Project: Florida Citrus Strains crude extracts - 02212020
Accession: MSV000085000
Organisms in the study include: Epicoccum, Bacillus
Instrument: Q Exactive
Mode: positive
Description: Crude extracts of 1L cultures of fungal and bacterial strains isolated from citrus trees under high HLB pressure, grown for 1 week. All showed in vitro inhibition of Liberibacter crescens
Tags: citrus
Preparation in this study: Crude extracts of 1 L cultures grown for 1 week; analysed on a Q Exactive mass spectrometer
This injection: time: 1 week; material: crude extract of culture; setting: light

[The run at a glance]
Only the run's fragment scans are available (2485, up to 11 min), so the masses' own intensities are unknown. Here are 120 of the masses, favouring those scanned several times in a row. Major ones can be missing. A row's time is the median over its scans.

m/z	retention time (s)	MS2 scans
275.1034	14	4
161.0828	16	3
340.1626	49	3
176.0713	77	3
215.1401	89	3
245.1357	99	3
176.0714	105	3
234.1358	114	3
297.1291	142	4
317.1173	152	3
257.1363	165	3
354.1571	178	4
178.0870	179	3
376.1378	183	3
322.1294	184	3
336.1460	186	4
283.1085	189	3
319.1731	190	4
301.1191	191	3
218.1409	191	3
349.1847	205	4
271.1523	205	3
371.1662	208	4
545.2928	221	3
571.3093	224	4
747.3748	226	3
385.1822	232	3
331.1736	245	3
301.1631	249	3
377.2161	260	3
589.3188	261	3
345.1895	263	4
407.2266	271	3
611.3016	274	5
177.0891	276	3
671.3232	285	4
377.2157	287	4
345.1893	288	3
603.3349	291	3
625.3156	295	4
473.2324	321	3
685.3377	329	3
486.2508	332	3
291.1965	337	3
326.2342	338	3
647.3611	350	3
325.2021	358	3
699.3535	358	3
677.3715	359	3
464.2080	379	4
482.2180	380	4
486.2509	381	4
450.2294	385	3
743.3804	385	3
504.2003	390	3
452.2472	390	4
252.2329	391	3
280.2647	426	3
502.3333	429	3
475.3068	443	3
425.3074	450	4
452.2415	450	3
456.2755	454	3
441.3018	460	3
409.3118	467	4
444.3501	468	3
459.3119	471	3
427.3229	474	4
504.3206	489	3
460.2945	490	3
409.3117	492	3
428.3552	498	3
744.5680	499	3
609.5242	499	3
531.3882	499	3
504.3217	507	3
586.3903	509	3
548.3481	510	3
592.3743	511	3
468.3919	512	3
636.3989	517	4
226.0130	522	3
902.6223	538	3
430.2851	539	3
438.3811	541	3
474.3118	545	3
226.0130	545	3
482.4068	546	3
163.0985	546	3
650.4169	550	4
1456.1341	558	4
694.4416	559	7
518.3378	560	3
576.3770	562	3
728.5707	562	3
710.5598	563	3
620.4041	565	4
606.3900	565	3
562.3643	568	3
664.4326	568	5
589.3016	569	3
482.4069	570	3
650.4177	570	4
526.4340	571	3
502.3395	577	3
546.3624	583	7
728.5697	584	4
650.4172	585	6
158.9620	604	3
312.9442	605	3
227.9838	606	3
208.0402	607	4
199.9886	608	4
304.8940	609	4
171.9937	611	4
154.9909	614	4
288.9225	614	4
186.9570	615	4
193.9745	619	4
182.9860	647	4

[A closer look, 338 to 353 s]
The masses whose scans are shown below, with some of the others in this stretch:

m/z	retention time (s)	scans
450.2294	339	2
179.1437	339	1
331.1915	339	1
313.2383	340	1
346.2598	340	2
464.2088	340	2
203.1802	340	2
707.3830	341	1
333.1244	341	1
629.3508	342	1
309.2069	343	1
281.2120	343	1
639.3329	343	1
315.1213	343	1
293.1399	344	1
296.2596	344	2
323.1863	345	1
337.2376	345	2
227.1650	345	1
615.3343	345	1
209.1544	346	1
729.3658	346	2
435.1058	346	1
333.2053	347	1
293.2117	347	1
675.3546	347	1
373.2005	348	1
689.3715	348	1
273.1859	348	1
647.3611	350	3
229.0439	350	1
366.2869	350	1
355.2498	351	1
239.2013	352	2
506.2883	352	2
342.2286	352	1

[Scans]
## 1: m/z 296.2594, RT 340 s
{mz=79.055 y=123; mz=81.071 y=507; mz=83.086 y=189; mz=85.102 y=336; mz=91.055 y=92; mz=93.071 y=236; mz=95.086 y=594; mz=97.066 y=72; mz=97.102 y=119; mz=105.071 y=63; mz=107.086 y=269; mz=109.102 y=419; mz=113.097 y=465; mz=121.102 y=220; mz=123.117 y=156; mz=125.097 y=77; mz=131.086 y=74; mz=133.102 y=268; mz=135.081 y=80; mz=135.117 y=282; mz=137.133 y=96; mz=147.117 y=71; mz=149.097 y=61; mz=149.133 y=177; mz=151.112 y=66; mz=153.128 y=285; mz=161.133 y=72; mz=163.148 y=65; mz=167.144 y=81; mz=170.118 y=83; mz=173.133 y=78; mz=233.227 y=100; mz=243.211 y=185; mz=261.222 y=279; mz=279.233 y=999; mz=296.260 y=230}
The ion is C18H34NO2+. (p = 1.00).
Assigned peaks: 79.055 = C6H7+; 81.071 = C6H9+; 83.086 = C6H11+; 85.102 = C6H13+; 91.055 = C7H7+; 93.071 = C7H9+; 95.086 = C7H11+; 97.066 = C6H9O+; 97.102 = C7H13+; 105.071 = C8H9+; 107.086 = C8H11+; 109.102 = C8H13+; 113.097 = C7H13O+; 121.102 = C9H13+; 123.117 = C9H15+; 125.097 = C8H13O+; 131.086 = C10H11+; 133.102 = C10H13+; 135.081 = C9H11O+; 135.117 = C10H15+; 137.133 = C10H17+; 147.117 = C11H15+; 149.097 = C10H13O+; 149.133 = C11H17+; 151.112 = C10H15O+; 153.128 = C10H17O+; 161.133 = C12H17+; 163.148 = C12H19+; 167.144 = C11H19O+; 170.118 = C9H16NO2+; 233.227 = C17H29+ (loss of CH5NO2); 243.211 = C18H27+ (loss of 2 H2O + NH3); 261.222 = C18H29O+ (loss of H2O + NH3); 279.233 = C18H31O2+ (loss of NH3); 296.260 = C18H34NO2+ (precursor)

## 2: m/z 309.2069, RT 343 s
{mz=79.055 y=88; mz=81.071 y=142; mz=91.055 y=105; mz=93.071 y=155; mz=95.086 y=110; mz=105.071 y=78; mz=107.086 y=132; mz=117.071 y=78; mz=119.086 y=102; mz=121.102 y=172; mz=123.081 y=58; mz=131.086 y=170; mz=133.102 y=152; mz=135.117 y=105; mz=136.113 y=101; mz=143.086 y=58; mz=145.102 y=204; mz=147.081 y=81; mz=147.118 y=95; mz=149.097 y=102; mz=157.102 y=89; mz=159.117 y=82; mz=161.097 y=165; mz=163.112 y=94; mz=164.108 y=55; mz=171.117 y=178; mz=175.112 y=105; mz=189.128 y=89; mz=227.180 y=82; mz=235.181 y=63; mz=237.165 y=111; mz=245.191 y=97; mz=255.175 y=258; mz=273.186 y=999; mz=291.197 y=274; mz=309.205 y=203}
The ion is C18H29O4+. (p = 1.00).
Assigned peaks: 79.055 = C6H7+; 81.071 = C6H9+; 91.055 = C7H7+; 93.071 = C7H9+; 95.086 = C7H11+; 105.071 = C8H9+; 107.086 = C8H11+; 117.071 = C9H9+; 119.086 = C9H11+; 121.102 = C9H13+; 123.081 = C8H11O+; 131.086 = C10H11+; 133.102 = C10H13+; 135.117 = C10H15+; 143.086 = C11H11+; 145.102 = C11H13+; 147.081 = C10H11O+; 147.118 = C11H15+; 149.097 = C10H13O+; 157.102 = C12H13+; 159.117 = C12H15+; 161.097 = C11H13O+; 163.112 = C11H15O+; 175.112 = C12H15O+; 189.128 = C13H17O+; 227.180 = C17H23+; 237.165 = C18H21+; 245.191 = C17H25O+ (loss of CH2O2 + H2O); 255.175 = C18H23O+ (loss of 3 H2O); 273.186 = C18H25O2+ (loss of 2 H2O); 291.197 = C18H27O3+ (loss of H2O); 309.205 = C18H29O4+ (precursor)

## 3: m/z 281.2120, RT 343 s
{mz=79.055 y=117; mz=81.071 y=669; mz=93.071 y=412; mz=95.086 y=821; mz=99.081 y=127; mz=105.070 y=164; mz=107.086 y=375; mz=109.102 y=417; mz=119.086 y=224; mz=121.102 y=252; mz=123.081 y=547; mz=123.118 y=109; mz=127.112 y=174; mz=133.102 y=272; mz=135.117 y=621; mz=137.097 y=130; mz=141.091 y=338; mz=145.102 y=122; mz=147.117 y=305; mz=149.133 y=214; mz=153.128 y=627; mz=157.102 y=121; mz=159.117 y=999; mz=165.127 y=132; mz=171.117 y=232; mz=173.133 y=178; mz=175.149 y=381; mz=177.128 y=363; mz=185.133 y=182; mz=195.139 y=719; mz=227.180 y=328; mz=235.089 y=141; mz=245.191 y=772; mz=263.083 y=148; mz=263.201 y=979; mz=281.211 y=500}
The ion is C17H29O3+. (p = 0.99).
Assigned peaks: 79.055 = C6H7+; 81.071 = C6H9+; 93.071 = C7H9+; 95.086 = C7H11+; 99.081 = C6H11O+; 105.070 = C8H9+; 107.086 = C8H11+; 109.102 = C8H13+; 119.086 = C9H11+; 121.102 = C9H13+; 123.081 = C8H11O+; 123.118 = C9H15+; 127.112 = C8H15O+; 133.102 = C10H13+; 135.117 = C10H15+; 137.097 = C9H13O+; 141.091 = C8H13O2+; 145.102 = C11H13+; 147.117 = C11H15+; 149.133 = C11H17+; 153.128 = C10H17O+; 165.127 = C11H17O+; 175.149 = C13H19+; 177.128 = C12H17O+; 185.133 = C14H17+; 195.139 = C12H19O2+ (loss of C5H10O); 227.180 = C17H23+ (loss of 3 H2O); 245.191 = C17H25O+ (loss of 2 H2O); 263.201 = C17H27O2+ (loss of H2O); 281.211 = C17H29O3+ (precursor)

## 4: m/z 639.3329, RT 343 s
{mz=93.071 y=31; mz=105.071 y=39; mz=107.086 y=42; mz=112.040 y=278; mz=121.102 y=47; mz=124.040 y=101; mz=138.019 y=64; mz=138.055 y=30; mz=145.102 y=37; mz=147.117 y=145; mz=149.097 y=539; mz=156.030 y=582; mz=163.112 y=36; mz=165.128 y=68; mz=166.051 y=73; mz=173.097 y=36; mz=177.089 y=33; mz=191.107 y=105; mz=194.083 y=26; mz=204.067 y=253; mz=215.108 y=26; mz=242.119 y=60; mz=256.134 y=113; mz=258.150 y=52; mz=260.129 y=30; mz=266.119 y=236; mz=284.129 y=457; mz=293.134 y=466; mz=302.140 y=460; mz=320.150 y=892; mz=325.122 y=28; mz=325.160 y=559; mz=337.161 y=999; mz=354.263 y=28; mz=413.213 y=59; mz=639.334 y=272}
Fragments with one fitting formula: 149.097 C10H13O+, 147.117 C11H15+, 124.040 C6H6NO2+, 112.040 C5H6NO2+.

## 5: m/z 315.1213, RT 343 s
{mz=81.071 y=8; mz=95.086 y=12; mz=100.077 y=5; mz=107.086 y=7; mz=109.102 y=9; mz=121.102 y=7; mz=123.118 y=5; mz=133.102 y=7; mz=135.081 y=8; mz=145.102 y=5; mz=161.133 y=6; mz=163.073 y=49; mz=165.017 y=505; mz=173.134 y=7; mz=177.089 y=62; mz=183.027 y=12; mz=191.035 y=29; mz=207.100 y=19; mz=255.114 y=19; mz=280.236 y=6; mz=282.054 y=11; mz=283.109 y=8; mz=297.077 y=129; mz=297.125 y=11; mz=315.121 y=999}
Best ion formula, uncertain: C16H20NaO5+. (p = 0.64).
Assigned peaks: 163.073 = C8H12NaO2+; 165.017 = C6H6NaO4+; 177.089 = C9H14NaO2+; 191.035 = C10H7O4+; 315.121 = C16H20NaO5+ (precursor)

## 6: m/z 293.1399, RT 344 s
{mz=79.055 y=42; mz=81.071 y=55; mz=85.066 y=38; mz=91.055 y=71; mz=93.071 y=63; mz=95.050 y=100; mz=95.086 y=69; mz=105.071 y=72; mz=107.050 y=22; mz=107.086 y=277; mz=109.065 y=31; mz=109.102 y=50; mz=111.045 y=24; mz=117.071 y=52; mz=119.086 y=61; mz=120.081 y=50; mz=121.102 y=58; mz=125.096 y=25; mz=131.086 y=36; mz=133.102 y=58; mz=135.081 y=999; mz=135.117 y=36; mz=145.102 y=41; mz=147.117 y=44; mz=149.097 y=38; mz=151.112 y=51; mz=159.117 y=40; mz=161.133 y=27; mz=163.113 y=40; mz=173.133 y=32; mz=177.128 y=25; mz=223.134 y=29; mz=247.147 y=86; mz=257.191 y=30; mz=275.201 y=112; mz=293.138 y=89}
The ion is C16H21O5+. (p = 0.93).
Assigned peaks: 79.055 = C6H7+; 81.071 = C6H9+; 91.055 = C7H7+; 93.071 = C7H9+; 95.050 = C6H7O+; 95.086 = C7H11+; 105.071 = C8H9+; 107.086 = C8H11+; 109.102 = C8H13+; 117.071 = C9H9+; 119.086 = C9H11+; 121.102 = C9H13+; 133.102 = C10H13+; 135.081 = C9H11O+; 145.102 = C11H13+; 147.117 = C11H15+; 151.112 = C10H15O+; 159.117 = C12H15+; 293.138 = C16H21O5+ (precursor)

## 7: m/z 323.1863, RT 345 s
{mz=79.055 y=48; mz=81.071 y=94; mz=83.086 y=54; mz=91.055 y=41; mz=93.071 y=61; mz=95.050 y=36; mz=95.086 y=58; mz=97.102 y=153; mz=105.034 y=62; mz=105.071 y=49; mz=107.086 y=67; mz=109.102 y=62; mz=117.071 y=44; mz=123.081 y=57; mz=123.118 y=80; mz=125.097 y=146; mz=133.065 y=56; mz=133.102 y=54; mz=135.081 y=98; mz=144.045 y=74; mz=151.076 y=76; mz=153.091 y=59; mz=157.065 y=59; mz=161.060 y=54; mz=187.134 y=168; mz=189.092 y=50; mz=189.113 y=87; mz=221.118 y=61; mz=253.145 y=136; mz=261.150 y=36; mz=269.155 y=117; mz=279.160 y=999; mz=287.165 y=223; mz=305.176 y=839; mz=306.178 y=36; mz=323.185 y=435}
The ion is C18H27O5+. (p = 0.98).
Assigned peaks: 79.055 = C6H7+; 81.071 = C6H9+; 83.086 = C6H11+; 91.055 = C7H7+; 93.071 = C7H9+; 95.086 = C7H11+; 97.102 = C7H13+; 105.034 = C7H5O+; 105.071 = C8H9+; 107.086 = C8H11+; 109.102 = C8H13+; 117.071 = C9H9+; 123.081 = C8H11O+; 123.118 = C9H15+; 125.097 = C8H13O+; 133.065 = C9H9O+; 133.102 = C10H13+; 135.081 = C9H11O+; 151.076 = C9H11O2+; 153.091 = C9H13O2+; 157.065 = C11H9O+; 161.060 = C10H9O2+; 187.134 = C10H19O3+; 189.092 = C12H13O2+; 189.113 = C9H17O4+; 221.118 = C13H17O3+; 253.145 = C14H21O4+ (loss of C4H6O); 269.155 = C18H21O2+ (loss of 3 H2O); 279.160 = C16H23O4+ (loss of C2H4O); 287.165 = C18H23O3+ (loss of 2 H2O); 305.176 = C18H25O4+ (loss of H2O); 323.185 = C18H27O5+ (precursor)

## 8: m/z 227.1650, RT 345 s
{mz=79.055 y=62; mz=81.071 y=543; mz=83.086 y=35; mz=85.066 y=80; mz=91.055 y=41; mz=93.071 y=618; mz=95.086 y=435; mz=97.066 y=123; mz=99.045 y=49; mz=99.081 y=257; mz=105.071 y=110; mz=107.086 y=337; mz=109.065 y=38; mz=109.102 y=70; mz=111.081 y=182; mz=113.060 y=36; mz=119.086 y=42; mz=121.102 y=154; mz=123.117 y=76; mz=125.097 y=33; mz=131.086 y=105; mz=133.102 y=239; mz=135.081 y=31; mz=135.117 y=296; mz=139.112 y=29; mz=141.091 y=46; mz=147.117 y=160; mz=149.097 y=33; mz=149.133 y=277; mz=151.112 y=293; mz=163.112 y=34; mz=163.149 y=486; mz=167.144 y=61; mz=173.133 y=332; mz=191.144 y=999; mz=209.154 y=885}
The ion is C13H23O3+. (p = 1.00).
Assigned peaks: 79.055 = C6H7+; 81.071 = C6H9+; 85.066 = C5H9O+; 91.055 = C7H7+; 93.071 = C7H9+; 95.086 = C7H11+; 97.066 = C6H9O+; 99.045 = C5H7O2+; 99.081 = C6H11O+; 105.071 = C8H9+; 107.086 = C8H11+; 109.102 = C8H13+; 111.081 = C7H11O+; 119.086 = C9H11+; 121.102 = C9H13+; 123.117 = C9H15+; 131.086 = C10H11+; 133.102 = C10H13+; 135.117 = C10H15+ (loss of C3H8O3); 141.091 = C8H13O2+ (loss of C5H10O); 147.117 = C11H15+; 149.133 = C11H17+ (loss of C2H6O3); 151.112 = C10H15O+ (loss of C3H8O2); 163.149 = C12H19+ (loss of CH2O2 + H2O); 167.144 = C11H19O+ (loss of C2H4O2); 173.133 = C13H17+ (loss of 3 H2O); 191.144 = C13H19O+ (loss of 2 H2O); 209.154 = C13H21O2+ (loss of H2O)

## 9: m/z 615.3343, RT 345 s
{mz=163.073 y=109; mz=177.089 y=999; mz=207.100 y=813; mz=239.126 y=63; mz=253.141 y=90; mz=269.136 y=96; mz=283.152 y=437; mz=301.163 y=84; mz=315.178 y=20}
Unassigned.

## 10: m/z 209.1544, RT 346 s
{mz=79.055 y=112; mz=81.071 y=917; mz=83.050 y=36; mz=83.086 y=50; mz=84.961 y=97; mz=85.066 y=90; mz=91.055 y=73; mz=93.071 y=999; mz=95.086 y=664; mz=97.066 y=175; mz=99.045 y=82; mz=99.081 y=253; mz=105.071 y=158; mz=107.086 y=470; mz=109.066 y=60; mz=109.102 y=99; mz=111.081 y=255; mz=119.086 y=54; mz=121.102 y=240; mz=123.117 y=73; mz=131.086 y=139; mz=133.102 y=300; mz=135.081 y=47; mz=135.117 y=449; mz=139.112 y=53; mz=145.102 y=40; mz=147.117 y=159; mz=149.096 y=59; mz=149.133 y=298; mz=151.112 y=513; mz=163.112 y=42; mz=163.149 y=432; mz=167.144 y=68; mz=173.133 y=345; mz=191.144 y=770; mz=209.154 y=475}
The ion is C13H21O2+. (p = 1.00).
Assigned peaks: 79.055 = C6H7+; 81.071 = C6H9+; 83.086 = C6H11+; 85.066 = C5H9O+; 91.055 = C7H7+; 93.071 = C7H9+; 95.086 = C7H11+; 97.066 = C6H9O+; 99.045 = C5H7O2+; 99.081 = C6H11O+; 105.071 = C8H9+; 107.086 = C8H11+; 109.066 = C7H9O+; 109.102 = C8H13+; 111.081 = C7H11O+ (loss of C6H10O); 119.086 = C9H11+ (loss of C4H10O2); 121.102 = C9H13+ (loss of C4H8O2); 123.117 = C9H15+ (loss of C4H6O2); 131.086 = C10H11+; 133.102 = C10H13+ (loss of C3H8O2); 135.081 = C9H11O+ (loss of C4H10O); 135.117 = C10H15+ (loss of C3H6O2); 139.112 = C9H15O+ (loss of C4H6O); 145.102 = C11H13+; 147.117 = C11H15+ (loss of C2H6O2); 149.096 = C10H13O+ (loss of C3H8O); 149.133 = C11H17+ (loss of C2H4O2); 151.112 = C10H15O+ (loss of C3H6O); 163.112 = C11H15O+ (loss of C2H6O); 163.149 = C12H19+ (loss of CH2O2); 167.144 = C11H19O+ (loss of C2H2O); 173.133 = C13H17+ (loss of 2 H2O); 191.144 = C13H19O+ (loss of H2O); 209.154 = C13H21O2+ (precursor)

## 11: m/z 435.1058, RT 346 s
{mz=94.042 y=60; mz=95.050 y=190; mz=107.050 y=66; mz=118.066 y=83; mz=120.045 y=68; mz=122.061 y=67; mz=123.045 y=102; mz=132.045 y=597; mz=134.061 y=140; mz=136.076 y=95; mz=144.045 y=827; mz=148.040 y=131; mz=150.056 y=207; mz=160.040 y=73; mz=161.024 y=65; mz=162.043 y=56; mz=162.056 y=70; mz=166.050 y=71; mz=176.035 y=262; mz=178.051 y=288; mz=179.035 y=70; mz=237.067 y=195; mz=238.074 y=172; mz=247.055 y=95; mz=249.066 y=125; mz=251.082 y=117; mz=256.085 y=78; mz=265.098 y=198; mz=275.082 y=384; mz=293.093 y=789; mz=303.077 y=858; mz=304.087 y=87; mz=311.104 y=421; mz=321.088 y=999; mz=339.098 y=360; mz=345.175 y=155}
Ion C20H23N2O5S2+, likely [M+H]+ of C20H22N2O5S2; structure open. (p = 0.97).
Assigned peaks: 95.050 = C6H7O+; 107.050 = C7H7O+; 118.066 = C8H8N+; 120.045 = C7H6NO+; 122.061 = C7H8NO+; 123.045 = C7H7O2+; 132.045 = C8H6NO+; 134.061 = C8H8NO+; 136.076 = C8H10NO+; 144.045 = C9H6NO+; 148.040 = C8H6NO2+; 150.056 = C8H8NO2+; 160.040 = C9H6NO2+; 161.024 = C9H5O3+; 162.056 = C9H8NO2+; 176.035 = C9H6NO3+; 178.051 = C9H8NO3+; 179.035 = C9H7O4+; 237.067 = C14H9N2O2+; 238.074 = C12H16NS2+; 247.055 = C12H11N2O2S+; 249.066 = C15H9N2O2+; 251.082 = C15H11N2O2+; 256.085 = C12H18NOS2+; 265.098 = C16H13N2O2+; 275.082 = C17H11N2O2+; 293.093 = C17H13N2O3+; 303.077 = C18H11N2O3+; 311.104 = C17H15N2O4+; 321.088 = C18H13N2O4+; 339.098 = C18H15N2O5+

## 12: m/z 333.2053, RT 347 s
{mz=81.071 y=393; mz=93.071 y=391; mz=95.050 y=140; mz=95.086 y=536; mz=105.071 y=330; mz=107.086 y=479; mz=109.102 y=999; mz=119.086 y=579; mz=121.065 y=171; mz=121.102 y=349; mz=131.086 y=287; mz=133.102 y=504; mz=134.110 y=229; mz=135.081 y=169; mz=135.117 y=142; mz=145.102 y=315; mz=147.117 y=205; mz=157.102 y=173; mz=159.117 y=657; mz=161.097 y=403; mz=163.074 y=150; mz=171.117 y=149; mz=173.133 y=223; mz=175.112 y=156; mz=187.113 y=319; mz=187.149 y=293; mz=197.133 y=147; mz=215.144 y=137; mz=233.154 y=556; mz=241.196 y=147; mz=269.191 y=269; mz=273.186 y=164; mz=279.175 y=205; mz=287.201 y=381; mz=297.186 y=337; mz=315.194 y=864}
Tentative formulas, best first: C18H30NaO4+, score 0.34. Precursor loses H2O to 315.194, 2 H2O to 297.186, 3 H2O to 279.175. Fragments with one fitting formula: 173.133 C13H17+, 171.117 C13H15+, 159.117 C12H15+, 157.102 C12H13+, 147.117 C11H15+, 145.102 C11H13+, 135.117 C10H15+, 135.081 C9H11O+, 133.102 C10H13+, 131.086 C10H11+, 121.102 C9H13+, 121.065 C8H9O+, 119.086 C9H11+, 109.102 C8H13+, 107.086 C8H11+, 105.071 C8H9+, 95.086 C7H11+, 95.050 C6H7O+, 93.071 C7H9+, 81.071 C6H9+.

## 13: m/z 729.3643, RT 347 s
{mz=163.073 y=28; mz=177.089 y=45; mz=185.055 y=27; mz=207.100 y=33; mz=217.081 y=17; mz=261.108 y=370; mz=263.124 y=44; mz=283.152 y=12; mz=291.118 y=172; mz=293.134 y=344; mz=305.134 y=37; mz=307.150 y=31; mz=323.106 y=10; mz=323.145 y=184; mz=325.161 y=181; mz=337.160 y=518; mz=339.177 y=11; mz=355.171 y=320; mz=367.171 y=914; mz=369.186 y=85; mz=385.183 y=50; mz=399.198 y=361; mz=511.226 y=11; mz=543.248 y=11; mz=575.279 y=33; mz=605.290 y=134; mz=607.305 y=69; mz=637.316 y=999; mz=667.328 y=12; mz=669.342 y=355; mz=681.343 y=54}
Precursor loses C2H4O2 to 669.342.

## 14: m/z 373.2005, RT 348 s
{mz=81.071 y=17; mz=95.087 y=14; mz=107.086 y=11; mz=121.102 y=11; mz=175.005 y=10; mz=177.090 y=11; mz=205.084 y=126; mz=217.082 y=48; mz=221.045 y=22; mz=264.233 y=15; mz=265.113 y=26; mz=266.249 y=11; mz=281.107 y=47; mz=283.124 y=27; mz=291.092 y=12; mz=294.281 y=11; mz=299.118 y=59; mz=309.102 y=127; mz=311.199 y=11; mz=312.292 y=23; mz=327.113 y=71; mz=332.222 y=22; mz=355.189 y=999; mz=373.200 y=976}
Ion C20H30NaO5+, likely [M+Na]+ of C20H30O5; structure open. (p = 0.99). Likely class: Prenol lipids.
Assigned peaks: 205.084 = C10H14NaO3+; 355.189 = C20H28NaO4+ (loss of H2O); 373.200 = C20H30NaO5+ (precursor)

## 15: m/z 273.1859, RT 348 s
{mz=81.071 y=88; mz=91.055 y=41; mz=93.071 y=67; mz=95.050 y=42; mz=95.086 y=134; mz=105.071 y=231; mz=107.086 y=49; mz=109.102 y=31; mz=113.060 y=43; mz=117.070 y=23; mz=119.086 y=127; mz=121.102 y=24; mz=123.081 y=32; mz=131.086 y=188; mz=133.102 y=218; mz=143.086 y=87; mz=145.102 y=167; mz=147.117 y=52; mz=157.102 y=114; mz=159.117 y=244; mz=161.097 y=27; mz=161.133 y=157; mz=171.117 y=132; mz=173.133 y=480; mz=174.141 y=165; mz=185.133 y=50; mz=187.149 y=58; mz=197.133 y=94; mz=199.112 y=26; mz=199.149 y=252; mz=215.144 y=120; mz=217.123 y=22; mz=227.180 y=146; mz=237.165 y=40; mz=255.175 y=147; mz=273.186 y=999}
The ion is C18H25O2+. (p = 0.99).
Assigned peaks: 81.071 = C6H9+; 91.055 = C7H7+; 93.071 = C7H9+; 95.050 = C6H7O+; 95.086 = C7H11+; 105.071 = C8H9+; 107.086 = C8H11+; 109.102 = C8H13+; 113.060 = C6H9O2+; 117.070 = C9H9+; 119.086 = C9H11+; 121.102 = C9H13+; 123.081 = C8H11O+; 131.086 = C10H11+; 133.102 = C10H13+; 143.086 = C11H11+; 145.102 = C11H13+; 147.117 = C11H15+; 157.102 = C12H13+; 159.117 = C12H15+; 161.097 = C11H13O+; 161.133 = C12H17+; 171.117 = C13H15+; 173.133 = C13H17+; 174.141 = C13H18+•; 185.133 = C14H17+ (loss of C4H8O2); 187.149 = C14H19+ (loss of C4H6O2); 197.133 = C15H17+ (loss of C3H8O2); 199.112 = C14H15O+ (loss of C4H10O); 199.149 = C15H19+ (loss of C3H6O2); 215.144 = C15H19O+ (loss of C3H6O); 217.123 = C14H17O2+ (loss of C4H8); 227.180 = C17H23+ (loss of CH2O2); 237.165 = C18H21+ (loss of 2 H2O); 255.175 = C18H23O+ (loss of H2O); 273.186 = C18H25O2+ (precursor)

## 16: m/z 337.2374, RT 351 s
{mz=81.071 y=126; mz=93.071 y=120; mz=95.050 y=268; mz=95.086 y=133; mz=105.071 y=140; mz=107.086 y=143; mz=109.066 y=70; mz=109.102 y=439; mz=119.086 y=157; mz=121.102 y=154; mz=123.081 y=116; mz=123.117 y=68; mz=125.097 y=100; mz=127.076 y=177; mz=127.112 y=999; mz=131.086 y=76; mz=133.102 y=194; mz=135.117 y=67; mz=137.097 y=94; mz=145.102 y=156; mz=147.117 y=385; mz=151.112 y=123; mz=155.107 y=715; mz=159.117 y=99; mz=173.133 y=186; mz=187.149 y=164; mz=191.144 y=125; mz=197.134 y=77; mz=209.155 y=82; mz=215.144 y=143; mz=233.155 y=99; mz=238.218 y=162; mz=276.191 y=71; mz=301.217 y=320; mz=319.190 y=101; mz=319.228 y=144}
The ion is C20H33O4+. (p = 1.00).
Assigned peaks: 81.071 = C6H9+; 93.071 = C7H9+; 95.050 = C6H7O+; 95.086 = C7H11+; 105.071 = C8H9+; 107.086 = C8H11+; 109.066 = C7H9O+; 109.102 = C8H13+; 119.086 = C9H11+; 121.102 = C9H13+; 123.081 = C8H11O+; 123.117 = C9H15+; 125.097 = C8H13O+; 127.076 = C7H11O2+; 127.112 = C8H15O+; 131.086 = C10H11+; 133.102 = C10H13+; 135.117 = C10H15+; 137.097 = C9H13O+; 145.102 = C11H13+; 147.117 = C11H15+; 151.112 = C10H15O+; 155.107 = C9H15O2+; 159.117 = C12H15+; 173.133 = C13H17+; 187.149 = C14H19+; 191.144 = C13H19O+; 209.155 = C13H21O2+; 233.155 = C15H21O2+; 301.217 = C20H29O2+ (loss of 2 H2O); 319.228 = C20H31O3+ (loss of H2O)

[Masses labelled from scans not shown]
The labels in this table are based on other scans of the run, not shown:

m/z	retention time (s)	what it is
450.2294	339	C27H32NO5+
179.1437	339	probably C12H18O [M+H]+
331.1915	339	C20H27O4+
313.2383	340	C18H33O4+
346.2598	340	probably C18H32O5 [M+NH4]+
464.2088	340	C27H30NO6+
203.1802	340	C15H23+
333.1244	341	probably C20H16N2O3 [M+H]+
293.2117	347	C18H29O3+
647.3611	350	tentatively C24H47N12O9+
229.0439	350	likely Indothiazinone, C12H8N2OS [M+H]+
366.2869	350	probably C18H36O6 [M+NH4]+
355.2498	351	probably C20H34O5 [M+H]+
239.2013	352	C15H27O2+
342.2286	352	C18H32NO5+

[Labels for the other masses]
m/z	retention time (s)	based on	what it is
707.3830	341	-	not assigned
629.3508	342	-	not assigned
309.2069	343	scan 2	C18H29O4+
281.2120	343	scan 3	C17H29O3+
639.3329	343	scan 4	not assigned
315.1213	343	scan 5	tentatively C16H20NaO5+
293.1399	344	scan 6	C16H21O5+
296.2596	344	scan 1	C18H34NO2+
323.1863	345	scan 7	C18H27O5+
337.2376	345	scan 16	C20H33O4+
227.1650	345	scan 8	C13H23O3+
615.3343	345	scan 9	not assigned
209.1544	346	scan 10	C13H21O2+
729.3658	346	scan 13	not assigned
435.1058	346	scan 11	probably C20H22N2O5S2 [M+H]+
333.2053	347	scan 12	not assigned
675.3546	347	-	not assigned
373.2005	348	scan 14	probably C20H30O5 [M+Na]+
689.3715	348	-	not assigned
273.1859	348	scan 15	C18H25O2+
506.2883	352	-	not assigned